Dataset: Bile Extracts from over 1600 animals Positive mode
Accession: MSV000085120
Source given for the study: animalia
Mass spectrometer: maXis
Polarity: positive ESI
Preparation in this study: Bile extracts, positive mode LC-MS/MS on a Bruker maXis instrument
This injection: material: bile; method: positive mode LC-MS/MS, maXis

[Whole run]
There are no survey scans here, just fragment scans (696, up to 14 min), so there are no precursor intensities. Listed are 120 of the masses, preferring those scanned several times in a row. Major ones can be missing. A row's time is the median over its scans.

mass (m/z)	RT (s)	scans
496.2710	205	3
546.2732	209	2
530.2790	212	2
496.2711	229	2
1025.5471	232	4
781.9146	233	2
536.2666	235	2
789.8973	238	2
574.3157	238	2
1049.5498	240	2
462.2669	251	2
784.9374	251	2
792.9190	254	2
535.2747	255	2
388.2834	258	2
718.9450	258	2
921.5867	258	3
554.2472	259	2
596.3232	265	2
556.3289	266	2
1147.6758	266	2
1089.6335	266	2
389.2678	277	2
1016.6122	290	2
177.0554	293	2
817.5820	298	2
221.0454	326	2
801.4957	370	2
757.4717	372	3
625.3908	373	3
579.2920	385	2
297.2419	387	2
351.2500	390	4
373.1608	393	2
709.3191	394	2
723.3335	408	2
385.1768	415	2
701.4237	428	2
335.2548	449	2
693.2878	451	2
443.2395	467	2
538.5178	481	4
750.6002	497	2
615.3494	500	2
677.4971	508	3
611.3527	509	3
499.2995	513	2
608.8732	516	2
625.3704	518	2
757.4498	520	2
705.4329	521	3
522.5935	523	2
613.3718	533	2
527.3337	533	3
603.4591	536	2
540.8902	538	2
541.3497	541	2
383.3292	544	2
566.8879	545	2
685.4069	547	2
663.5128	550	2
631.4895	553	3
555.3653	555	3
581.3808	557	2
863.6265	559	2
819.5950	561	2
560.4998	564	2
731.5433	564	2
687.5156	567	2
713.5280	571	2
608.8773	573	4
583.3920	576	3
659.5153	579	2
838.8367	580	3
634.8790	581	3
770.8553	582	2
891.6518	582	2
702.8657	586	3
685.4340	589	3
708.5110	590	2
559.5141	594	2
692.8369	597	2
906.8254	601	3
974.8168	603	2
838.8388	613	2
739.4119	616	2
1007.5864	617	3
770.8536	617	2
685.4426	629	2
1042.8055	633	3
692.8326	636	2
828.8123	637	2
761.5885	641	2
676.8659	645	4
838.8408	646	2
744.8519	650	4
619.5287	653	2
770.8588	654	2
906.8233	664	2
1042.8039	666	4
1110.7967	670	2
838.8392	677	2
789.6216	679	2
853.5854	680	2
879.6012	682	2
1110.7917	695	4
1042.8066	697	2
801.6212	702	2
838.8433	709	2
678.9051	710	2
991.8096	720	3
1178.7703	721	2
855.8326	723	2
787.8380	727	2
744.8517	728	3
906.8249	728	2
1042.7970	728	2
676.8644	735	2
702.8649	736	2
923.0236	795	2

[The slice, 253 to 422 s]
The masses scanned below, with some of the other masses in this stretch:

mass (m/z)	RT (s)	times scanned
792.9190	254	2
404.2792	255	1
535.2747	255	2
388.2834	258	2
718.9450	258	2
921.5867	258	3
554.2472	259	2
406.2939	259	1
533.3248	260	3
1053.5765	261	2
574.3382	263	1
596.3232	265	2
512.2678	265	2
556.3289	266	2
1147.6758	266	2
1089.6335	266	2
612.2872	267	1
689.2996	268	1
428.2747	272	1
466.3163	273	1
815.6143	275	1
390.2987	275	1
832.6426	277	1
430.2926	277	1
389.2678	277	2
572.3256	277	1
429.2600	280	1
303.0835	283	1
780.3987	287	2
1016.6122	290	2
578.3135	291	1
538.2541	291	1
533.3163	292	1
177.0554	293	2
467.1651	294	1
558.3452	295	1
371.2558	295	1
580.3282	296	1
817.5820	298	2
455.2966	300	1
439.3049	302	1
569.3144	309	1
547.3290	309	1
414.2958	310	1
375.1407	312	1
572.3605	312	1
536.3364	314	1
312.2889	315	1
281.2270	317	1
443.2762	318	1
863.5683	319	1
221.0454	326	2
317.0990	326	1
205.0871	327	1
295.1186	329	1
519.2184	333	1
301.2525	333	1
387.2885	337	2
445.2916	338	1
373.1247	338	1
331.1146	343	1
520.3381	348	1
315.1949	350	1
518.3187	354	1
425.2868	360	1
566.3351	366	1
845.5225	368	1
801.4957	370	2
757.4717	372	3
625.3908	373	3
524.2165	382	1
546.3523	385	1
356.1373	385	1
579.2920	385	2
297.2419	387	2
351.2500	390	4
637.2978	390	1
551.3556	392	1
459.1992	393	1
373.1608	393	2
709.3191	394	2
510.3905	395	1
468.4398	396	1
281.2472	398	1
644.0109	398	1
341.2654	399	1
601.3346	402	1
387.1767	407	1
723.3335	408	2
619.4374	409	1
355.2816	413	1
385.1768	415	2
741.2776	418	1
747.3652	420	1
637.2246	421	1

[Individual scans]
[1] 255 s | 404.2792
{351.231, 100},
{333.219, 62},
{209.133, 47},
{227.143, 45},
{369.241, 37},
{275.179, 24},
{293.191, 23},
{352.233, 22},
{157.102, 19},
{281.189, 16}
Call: Best ion formula, uncertain: C24H38NO4+. Estimated probability 0.82.
Assigned peaks:
157.102 C12H13+
209.133 C16H17+
227.143 C16H19O+
275.179 C21H23+
293.191 C21H25O+
351.231 C24H31O2+ loss of 2 H2O + NH3
369.241 C24H33O3+ loss of H2O + NH3

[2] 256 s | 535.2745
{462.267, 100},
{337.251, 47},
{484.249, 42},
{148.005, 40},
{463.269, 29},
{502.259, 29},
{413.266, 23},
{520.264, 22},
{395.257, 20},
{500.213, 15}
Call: Best ion formula, uncertain: C27H44NaO7S+. Another ion of the same compound would help confirm this. Estimated probability 0.66.
Assigned peaks:
337.251 C22H34NaO+
413.266 C24H38NaO4+

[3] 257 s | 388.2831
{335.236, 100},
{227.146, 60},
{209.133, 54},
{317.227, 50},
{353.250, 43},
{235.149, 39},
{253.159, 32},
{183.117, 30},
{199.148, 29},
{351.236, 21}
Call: Neutral losses: H2O + NH3 to 353.250. Tentative formulas, best first: C24H38NO3+ 0.77. Top candidate: [M+H]+ of C24H37NO3. If C24H38NO3+: assigned product ions: 353.250 C24H33O2+, 335.236 C24H31O+, 317.227 C24H29+, 227.146 C16H19O+, 209.133 C16H17+, 199.148 C15H19+, 183.117 C14H15+.

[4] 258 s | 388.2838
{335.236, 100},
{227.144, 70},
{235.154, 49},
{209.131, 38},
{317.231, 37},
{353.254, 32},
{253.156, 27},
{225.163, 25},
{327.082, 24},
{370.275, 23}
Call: Best ion formula, uncertain: C24H38NO3+. Another ion of the same compound would help confirm this. Estimated probability 0.69.
Assigned peaks:
225.163 C17H21+
227.144 C16H19O+
335.236 C24H31O+ loss of 2 H2O + NH3
370.275 C24H36NO2+ loss of H2O

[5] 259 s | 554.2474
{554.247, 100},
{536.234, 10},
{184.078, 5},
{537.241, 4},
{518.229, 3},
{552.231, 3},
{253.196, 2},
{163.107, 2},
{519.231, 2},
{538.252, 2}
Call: Neutral losses: 2 H2O to 518.229. By mass alone: 163.107 C6H15N2O3+.

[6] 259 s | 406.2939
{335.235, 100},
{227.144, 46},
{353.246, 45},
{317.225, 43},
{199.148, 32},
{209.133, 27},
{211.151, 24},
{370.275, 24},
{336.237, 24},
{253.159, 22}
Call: The ion is C24H40NO4+.

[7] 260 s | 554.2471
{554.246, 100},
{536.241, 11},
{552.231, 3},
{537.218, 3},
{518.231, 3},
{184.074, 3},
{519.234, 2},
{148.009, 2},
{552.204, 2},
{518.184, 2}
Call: Neutral losses: H2O to 536.241, 2 H2O to 518.231.

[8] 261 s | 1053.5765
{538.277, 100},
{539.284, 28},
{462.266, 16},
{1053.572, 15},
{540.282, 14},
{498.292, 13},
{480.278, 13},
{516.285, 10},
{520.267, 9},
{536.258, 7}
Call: The ion is C52H90N2NaO14S2+. Much of the strong signal is not assigned to this ion.

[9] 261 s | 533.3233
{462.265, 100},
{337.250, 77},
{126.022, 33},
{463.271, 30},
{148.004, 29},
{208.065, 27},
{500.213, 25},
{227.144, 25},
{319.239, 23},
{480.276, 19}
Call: [M+NH4]+ of C26H45NO7S: Taurocholic acid, CC(CCC(=O)NCCS(=O)(=O)O)C1CCC2C3C(O)CC4CC(O)CCC4(C)C3CC(O)C12C, or an isomer much like it. Estimated probability 0.93. Class: Steroids and steroid derivatives.
Assigned peaks:
126.022 C2H8NO3S+
208.065 C7H14NO4S+
227.144 C16H19O+
319.239 C19H31N2O2+
337.250 C19H33N2O3+
480.276 C26H42NO5S+ loss of 2 H2O + NH3
Structure candidates for C26H45NO7S [M+NH4]+, most likely first:
Taurocholic acid, CC(CCC(=O)NCCS(=O)(=O)O)C1CCC2C3C(O)CC4CC(O)CCC4(C)C3CC(O)C12C, p=0.49
CC(CCC(=O)NCCS(=O)(=O)O)C1CCC2C3(O)CCC4CC(O)CCC4(C)C3CC(O)C12C, p=0.17
CC1CC(O)CC2CC(O)C3C(CC(O)C4(C)C(C(C)CCC(=O)NCCS(=O)(=O)O)CCC34)C12, p=0.05
CC(CCC(=O)NCCS(=O)(=O)O)C1CCC2(O)C3C(O)CC4CC(O)CCC4(C)C3CCC12C, p=0.05
CC(CCC(=O)NCCS(=O)(=O)O)C1CCC2C3CC(O)C4CC(O)CCC4(C)C3CC(O)C12C, p=0.05
not listed, p=0.19

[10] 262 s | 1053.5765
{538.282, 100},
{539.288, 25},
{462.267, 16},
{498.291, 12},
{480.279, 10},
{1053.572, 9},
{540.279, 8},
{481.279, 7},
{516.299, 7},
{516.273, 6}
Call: Appears at about the same time as scan 9, and the two masses fit one molecule, C26H45NO7S, as [M+NH4]+ there and [2M+Na]+ here. That would make the ion C52H90N2NaO14S2+.

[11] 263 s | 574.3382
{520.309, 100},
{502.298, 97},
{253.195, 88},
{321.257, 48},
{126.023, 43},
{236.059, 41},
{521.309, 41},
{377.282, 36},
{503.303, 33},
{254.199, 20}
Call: C29H51NO8S, [M+H]+, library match (level 2). SMILES CC(CCC(O)C(C)C(=O)NCCS(=O)(=O)O)C1CCC2C3C(O)CC4CC(O)CCC4(C)C3CC(O)C12C.
Assigned peaks:
126.023 C2H8NO3S+
236.059 C8H14NO5S+
253.195 C19H25+

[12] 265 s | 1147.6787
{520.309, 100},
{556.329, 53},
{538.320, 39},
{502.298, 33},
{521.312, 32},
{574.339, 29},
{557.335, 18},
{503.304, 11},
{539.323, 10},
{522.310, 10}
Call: Comes out with scan 11, and together they fit one molecule, C29H51NO8S, as [M+H]+ there and [2M+H]+ here. So this ion is probably C58H103N2O16S2+.

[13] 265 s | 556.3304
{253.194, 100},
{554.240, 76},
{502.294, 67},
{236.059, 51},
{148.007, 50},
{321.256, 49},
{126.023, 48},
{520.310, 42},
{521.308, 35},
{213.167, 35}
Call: The ion is C29H50NO7S+. Estimated probability 1.00. Class: Steroids and steroid derivatives.
Assigned peaks:
126.023 C2H8NO3S+
148.007 C4H6NO3S+
520.310 C29H46NO5S+ loss of 2 H2O

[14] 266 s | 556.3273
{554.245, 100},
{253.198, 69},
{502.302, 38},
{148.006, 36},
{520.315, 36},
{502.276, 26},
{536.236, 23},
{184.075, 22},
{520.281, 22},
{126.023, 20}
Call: Best ion formula, uncertain: C29H50NO7S+. Estimated probability 0.85. Class: Steroids and steroid derivatives.
Assigned peaks:
126.023 C2H8NO3S+
148.006 C4H6NO3S+
502.302 C29H44NO4S+ loss of 3 H2O
520.315 C29H46NO5S+ loss of 2 H2O

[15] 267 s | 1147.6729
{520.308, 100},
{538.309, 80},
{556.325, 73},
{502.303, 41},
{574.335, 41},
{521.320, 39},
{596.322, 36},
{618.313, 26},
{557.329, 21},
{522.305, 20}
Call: Comes out with scan 11, and together they fit one molecule, C29H51NO8S, as [M+H]+ there and [2M+H]+ here. That would make the ion C58H103N2O16S2+.

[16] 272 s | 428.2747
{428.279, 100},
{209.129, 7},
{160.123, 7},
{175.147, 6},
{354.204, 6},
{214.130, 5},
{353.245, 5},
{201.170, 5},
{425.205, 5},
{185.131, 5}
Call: Best ion formula, uncertain: C26H38NO4+. A better scan would help confirm this.

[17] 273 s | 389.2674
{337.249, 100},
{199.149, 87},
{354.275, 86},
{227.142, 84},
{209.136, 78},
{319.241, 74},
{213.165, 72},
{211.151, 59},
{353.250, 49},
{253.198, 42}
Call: The ion is C24H37O4+.

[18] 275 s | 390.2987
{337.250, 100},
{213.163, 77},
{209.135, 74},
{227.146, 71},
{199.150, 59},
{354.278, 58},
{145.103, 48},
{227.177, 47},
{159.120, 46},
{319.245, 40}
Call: The ion is C24H40NO3+. A better scan would help confirm this.

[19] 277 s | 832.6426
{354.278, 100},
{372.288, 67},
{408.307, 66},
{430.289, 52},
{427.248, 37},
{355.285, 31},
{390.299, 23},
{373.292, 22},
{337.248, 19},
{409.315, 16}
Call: Best ion formula, uncertain: C48H86N3O8+. Another ion of the same compound would help confirm this. Estimated probability 0.74.
Assigned peaks:
354.278 C19H36N3O3+
355.285 C21H39O4+
372.288 C19H38N3O4+
430.289 C28H36N3O+

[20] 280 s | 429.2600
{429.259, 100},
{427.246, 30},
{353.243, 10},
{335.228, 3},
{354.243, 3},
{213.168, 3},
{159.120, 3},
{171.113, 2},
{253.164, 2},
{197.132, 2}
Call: Best ion formula, uncertain: C24H38NaO5+.

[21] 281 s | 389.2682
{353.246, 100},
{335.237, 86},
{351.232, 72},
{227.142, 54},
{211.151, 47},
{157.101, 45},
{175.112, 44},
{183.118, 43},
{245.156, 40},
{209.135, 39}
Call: The ion is C24H37O4+. Estimated probability 1.00. Class: Steroids and steroid derivatives.
Assigned peaks:
157.101 C12H13+
175.112 C12H15O+
183.118 C14H15+
209.135 C16H17+
211.151 C16H19+
245.156 C16H21O2+
335.237 C24H31O+ loss of 3 H2O

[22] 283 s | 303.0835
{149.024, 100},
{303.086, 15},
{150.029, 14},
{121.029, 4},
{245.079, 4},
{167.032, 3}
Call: Tentative formulas, best first: C17H13F2O3+ 0.36.

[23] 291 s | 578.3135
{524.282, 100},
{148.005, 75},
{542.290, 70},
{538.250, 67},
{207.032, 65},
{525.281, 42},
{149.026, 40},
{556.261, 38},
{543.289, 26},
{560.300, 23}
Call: C29H49NNaO7S+; most likely C29H49NO7S as [M+Na]+. No structure assigned. Estimated probability 0.77. Class: Steroids and steroid derivatives.
Assigned peaks:
148.005 C2H7NNaO3S+
149.026 C8H5O3+
560.300 C29H47NNaO6S+ loss of H2O
Structure candidates for C29H49NO7S [M+Na]+, most likely first:
CC(=CCCC(C)C1CCC2C3C(O)CC4CC(O)CCC4(C)C3CC(O)C12C)C(=O)NCCS(=O)(=O)O (in silico), p=0.14
not listed, p=0.86

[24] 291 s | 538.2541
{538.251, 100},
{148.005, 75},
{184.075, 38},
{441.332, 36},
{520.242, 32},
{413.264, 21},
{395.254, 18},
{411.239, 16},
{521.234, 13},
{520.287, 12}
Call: Neutral losses: NH3 to 521.234.

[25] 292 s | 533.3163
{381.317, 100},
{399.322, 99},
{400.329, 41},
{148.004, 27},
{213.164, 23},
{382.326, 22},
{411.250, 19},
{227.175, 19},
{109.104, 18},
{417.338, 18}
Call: The ion is C27H49O8S+. A better scan would help confirm this.

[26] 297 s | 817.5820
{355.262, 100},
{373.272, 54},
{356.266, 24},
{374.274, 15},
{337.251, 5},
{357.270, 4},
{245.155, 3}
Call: The ion is C48H81O10+. A better scan would help confirm this. Estimated probability 0.96.
Assigned peaks:
355.262 C24H35O2+

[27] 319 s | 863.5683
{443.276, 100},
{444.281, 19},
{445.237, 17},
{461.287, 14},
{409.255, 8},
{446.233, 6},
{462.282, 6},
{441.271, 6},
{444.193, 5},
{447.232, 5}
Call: Best ion formula, uncertain: C50H80NaO10+. A better scan would help confirm this. Estimated probability 0.85.
Assigned peaks:
441.271 C20H41O10+

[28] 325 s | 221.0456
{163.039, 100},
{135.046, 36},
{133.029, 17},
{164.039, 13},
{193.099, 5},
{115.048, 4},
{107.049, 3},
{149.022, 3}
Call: C11H9O5+; most likely C11H8O5 as [M+H]+. No structure assigned. Estimated probability 0.84.
Assigned peaks:
133.029 C8H5O2+ loss of C3H4O3
163.039 C9H7O3+ loss of C2H2O2

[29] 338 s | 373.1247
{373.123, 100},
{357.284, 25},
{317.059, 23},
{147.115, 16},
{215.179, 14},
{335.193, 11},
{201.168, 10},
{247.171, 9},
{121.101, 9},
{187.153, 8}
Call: No annotation.

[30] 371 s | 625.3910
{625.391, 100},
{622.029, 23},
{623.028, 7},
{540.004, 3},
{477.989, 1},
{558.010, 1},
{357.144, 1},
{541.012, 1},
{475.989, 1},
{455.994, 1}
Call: Best ion formula, uncertain: C30H59NO10P+. What was isolated is the M+1 isotope of that ion.

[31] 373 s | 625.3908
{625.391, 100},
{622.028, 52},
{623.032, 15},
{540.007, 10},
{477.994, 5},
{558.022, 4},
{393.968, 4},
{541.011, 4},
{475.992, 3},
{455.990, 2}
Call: The ion is C32H58NaO10+. Another ion of the same compound would help confirm this.

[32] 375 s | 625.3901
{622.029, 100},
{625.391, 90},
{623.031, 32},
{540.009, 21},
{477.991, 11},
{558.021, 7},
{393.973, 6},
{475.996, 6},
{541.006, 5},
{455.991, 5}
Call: Best ion formula, uncertain: C32H58NaO10+. Another ion of the same compound would help confirm this. Much of the strong signal is not assigned to this ion.

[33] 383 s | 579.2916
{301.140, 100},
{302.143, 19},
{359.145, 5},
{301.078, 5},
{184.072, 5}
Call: Best ion formula, uncertain: C32H44NaO8+. A better scan would help confirm this. Estimated probability 0.75.
Assigned peaks:
301.140 C16H22NaO4+

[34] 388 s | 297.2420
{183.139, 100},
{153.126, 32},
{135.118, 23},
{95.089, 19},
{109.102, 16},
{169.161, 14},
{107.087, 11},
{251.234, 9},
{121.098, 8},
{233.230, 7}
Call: C18H33O3+; most likely C18H32O3 as [M+H]+. No structure assigned. Estimated probability 0.79.
Assigned peaks:
107.087 C8H11+
109.102 C8H13+
135.118 C10H15+
169.161 C11H21O+
183.139 C11H19O2+

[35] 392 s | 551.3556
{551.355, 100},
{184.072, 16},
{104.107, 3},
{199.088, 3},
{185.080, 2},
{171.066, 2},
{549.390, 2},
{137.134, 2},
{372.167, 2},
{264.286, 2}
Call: By mass alone: 137.134 C10H17+, 104.107 C5H14NO+.

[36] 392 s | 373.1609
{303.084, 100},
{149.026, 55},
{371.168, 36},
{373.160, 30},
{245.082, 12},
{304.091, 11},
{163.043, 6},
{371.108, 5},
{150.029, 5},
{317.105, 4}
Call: Best ion formula, uncertain: C19H26NaO6+. A better scan would help confirm this. Estimated probability 0.73.
Assigned peaks:
303.084 C14H16NaO6+ loss of C5H10
373.160 precursor

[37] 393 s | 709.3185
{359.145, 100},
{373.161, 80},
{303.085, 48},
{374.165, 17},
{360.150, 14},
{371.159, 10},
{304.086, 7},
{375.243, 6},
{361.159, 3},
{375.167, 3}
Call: Tentative formulas, best first: C37H50NaO12+ 0.15.

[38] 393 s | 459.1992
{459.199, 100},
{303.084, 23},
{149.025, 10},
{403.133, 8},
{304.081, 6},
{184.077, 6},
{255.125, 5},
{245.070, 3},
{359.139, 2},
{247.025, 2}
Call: Not annotated.

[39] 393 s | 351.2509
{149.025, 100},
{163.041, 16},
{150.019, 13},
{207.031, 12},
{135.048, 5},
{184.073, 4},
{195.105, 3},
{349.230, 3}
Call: Tentative formulas, best first: C21H35O4+ 0.39.

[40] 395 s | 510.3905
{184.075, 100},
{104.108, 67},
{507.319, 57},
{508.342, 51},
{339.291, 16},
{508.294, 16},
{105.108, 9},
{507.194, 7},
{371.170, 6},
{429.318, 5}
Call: C26H57NO6P+; most likely C26H56NO6P as [M+H]+. No structure assigned. Estimated probability 0.89. Class: Glycerophospholipids.
Assigned peaks:
104.108 C5H14NO+
429.318 C24H46O4P+

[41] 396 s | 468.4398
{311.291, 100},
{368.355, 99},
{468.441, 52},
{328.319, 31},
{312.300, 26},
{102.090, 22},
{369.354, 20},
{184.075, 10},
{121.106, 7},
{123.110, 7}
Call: The ion is C29H58NO3+. A better scan would help confirm this.

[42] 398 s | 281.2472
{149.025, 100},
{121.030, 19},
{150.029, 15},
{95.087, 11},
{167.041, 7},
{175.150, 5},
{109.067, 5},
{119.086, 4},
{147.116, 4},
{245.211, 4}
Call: Best ion formula, uncertain: C18H33O2+. A better scan would help confirm this. Much of the strong signal is not assigned to this ion.

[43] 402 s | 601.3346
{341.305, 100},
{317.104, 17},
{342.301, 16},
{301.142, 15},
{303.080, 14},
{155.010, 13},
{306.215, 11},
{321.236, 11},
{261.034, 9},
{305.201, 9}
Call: Tentatively the lipid LPI 18:0 (C27H53O12P, [M+H]+). Estimated probability 0.53.
Assigned peaks:
155.010 C3H8O5P+
341.305 C21H41O3+

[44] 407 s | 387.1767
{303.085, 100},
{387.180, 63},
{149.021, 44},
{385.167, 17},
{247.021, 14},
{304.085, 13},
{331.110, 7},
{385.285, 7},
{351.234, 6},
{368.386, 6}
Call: Best ion formula, uncertain: C20H28NaO6+. Estimated probability 0.76.
Assigned peaks:
149.021 C6H6NaO3+
247.021 C10H8NaO6+
303.085 C14H16NaO6+ loss of C6H12
387.180 precursor

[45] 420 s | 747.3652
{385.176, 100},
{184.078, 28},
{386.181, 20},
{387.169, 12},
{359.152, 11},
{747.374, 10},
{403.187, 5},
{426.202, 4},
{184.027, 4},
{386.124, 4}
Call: Unknown.

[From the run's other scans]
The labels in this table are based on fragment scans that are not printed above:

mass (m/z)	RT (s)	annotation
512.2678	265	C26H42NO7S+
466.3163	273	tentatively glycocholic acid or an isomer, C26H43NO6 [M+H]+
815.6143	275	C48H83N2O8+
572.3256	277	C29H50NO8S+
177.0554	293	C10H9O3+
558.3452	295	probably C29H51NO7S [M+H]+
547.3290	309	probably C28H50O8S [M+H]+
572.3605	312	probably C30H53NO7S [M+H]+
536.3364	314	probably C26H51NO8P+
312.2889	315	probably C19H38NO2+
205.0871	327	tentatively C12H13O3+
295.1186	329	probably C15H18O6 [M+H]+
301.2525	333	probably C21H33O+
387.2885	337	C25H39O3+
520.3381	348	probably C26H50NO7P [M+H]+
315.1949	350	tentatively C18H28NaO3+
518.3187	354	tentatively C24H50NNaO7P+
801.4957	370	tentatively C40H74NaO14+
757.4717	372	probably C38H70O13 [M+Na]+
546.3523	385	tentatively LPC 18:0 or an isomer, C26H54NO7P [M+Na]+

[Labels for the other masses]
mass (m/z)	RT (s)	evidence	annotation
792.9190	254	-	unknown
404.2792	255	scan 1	tentatively C24H38NO4+
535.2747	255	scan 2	tentatively C27H44NaO7S+
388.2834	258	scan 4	tentatively C24H38NO3+
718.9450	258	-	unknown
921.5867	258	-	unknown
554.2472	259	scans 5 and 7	unknown
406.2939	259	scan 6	probably C24H40NO4+
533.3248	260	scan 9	Taurocholic acid or an isomer, C26H45NO7S [M+NH4]+
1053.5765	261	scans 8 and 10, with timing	probably [2M+Na]+ of the molecule that gives 533.3248 (Taurocholic acid or an isomer)
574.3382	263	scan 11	putatively CC(CCC(O)C(C)C(=O)NCCS(=O)(=O)O)C1CCC2C3C(O)CC4CC(O)CCC4(C)C3CC(O)C12C, C29H51NO8S [M+H]+
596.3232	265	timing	probably [M+Na]+ of the molecule that gives 574.3382 (C29H51NO8S)
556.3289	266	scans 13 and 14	C29H50NO7S+
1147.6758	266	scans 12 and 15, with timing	probably [2M+H]+ of the molecule that gives 574.3382 (C29H51NO8S)
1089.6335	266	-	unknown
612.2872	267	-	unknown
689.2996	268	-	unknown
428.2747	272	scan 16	tentatively C26H38NO4+
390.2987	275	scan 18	probably C24H40NO3+
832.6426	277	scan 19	tentatively C48H86N3O8+
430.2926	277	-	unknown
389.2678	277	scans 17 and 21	probably C24H37O4+
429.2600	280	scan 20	tentatively C24H38NaO5+
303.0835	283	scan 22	unknown
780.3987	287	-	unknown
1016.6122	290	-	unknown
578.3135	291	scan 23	probably C29H49NO7S [M+Na]+
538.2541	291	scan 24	unknown
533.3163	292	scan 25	probably C27H49O8S+
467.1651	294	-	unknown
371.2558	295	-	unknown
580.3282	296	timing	probably [M+Na]+ of the molecule that gives 558.3452 (C29H51NO7S)
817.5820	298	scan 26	probably C48H81O10+
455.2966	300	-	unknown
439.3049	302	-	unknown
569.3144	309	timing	probably [M+Na]+ of the molecule that gives 547.3290 (C28H50O8S)
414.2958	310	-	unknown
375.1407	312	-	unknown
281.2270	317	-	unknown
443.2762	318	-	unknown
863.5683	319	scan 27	tentatively C50H80NaO10+
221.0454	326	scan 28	probably C11H8O5 [M+H]+
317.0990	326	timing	probably [M+Na]+ of the molecule that gives 295.1186 (C15H18O6)
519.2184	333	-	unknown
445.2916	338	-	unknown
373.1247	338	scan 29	unknown
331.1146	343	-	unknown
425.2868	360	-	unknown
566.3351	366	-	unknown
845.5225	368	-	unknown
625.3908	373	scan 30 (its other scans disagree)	perhaps an isotope peak of C30H59NO10P+
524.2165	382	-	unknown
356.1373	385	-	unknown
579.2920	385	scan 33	tentatively C32H44NaO8+
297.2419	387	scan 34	probably C18H32O3 [M+H]+
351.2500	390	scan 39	unknown
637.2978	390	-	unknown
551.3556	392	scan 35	unknown
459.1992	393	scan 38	unknown
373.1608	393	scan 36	tentatively C19H26NaO6+
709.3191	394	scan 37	unknown
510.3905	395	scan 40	probably C26H56NO6P [M+H]+
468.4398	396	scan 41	probably C29H58NO3+
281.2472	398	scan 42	tentatively C18H33O2+ (the spectrum may be mixed)
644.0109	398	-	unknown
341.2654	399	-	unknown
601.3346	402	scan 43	tentatively LPI 18:0, C27H53O12P [M+H]+
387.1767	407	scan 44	tentatively C20H28NaO6+
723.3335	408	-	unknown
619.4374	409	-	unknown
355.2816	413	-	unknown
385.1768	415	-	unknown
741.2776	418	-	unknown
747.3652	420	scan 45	unknown
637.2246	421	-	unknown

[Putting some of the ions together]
- At 260 s, 2 masses probably come from one molecule, Taurocholic acid or an isomer (C26H45NO7S): 533.3248 [M+NH4]+ and 1053.5765 [2M+Na]+.
- At 263 s, 3 masses probably come from one molecule, putatively CC(CCC(O)C(C)C(=O)NCCS(=O)(=O)O)C1CCC2C3C(O)CC4CC(O)CCC4(C)C3CC(O)C12C (C29H51NO8S): 574.3382 [M+H]+, 596.3232 [M+Na]+ and 1147.6758 [2M+H]+.
- At 295 s, 2 masses probably come from one molecule, C29H51NO7S: 558.3452 [M+H]+ and 580.3282 [M+Na]+.
- At 309 s, 2 masses probably come from one molecule, C28H50O8S: 547.3290 [M+H]+ and 569.3144 [M+Na]+.
- At 329 s, 2 masses probably come from one molecule, C15H18O6: 295.1186 [M+H]+ and 317.0990 [M+Na]+.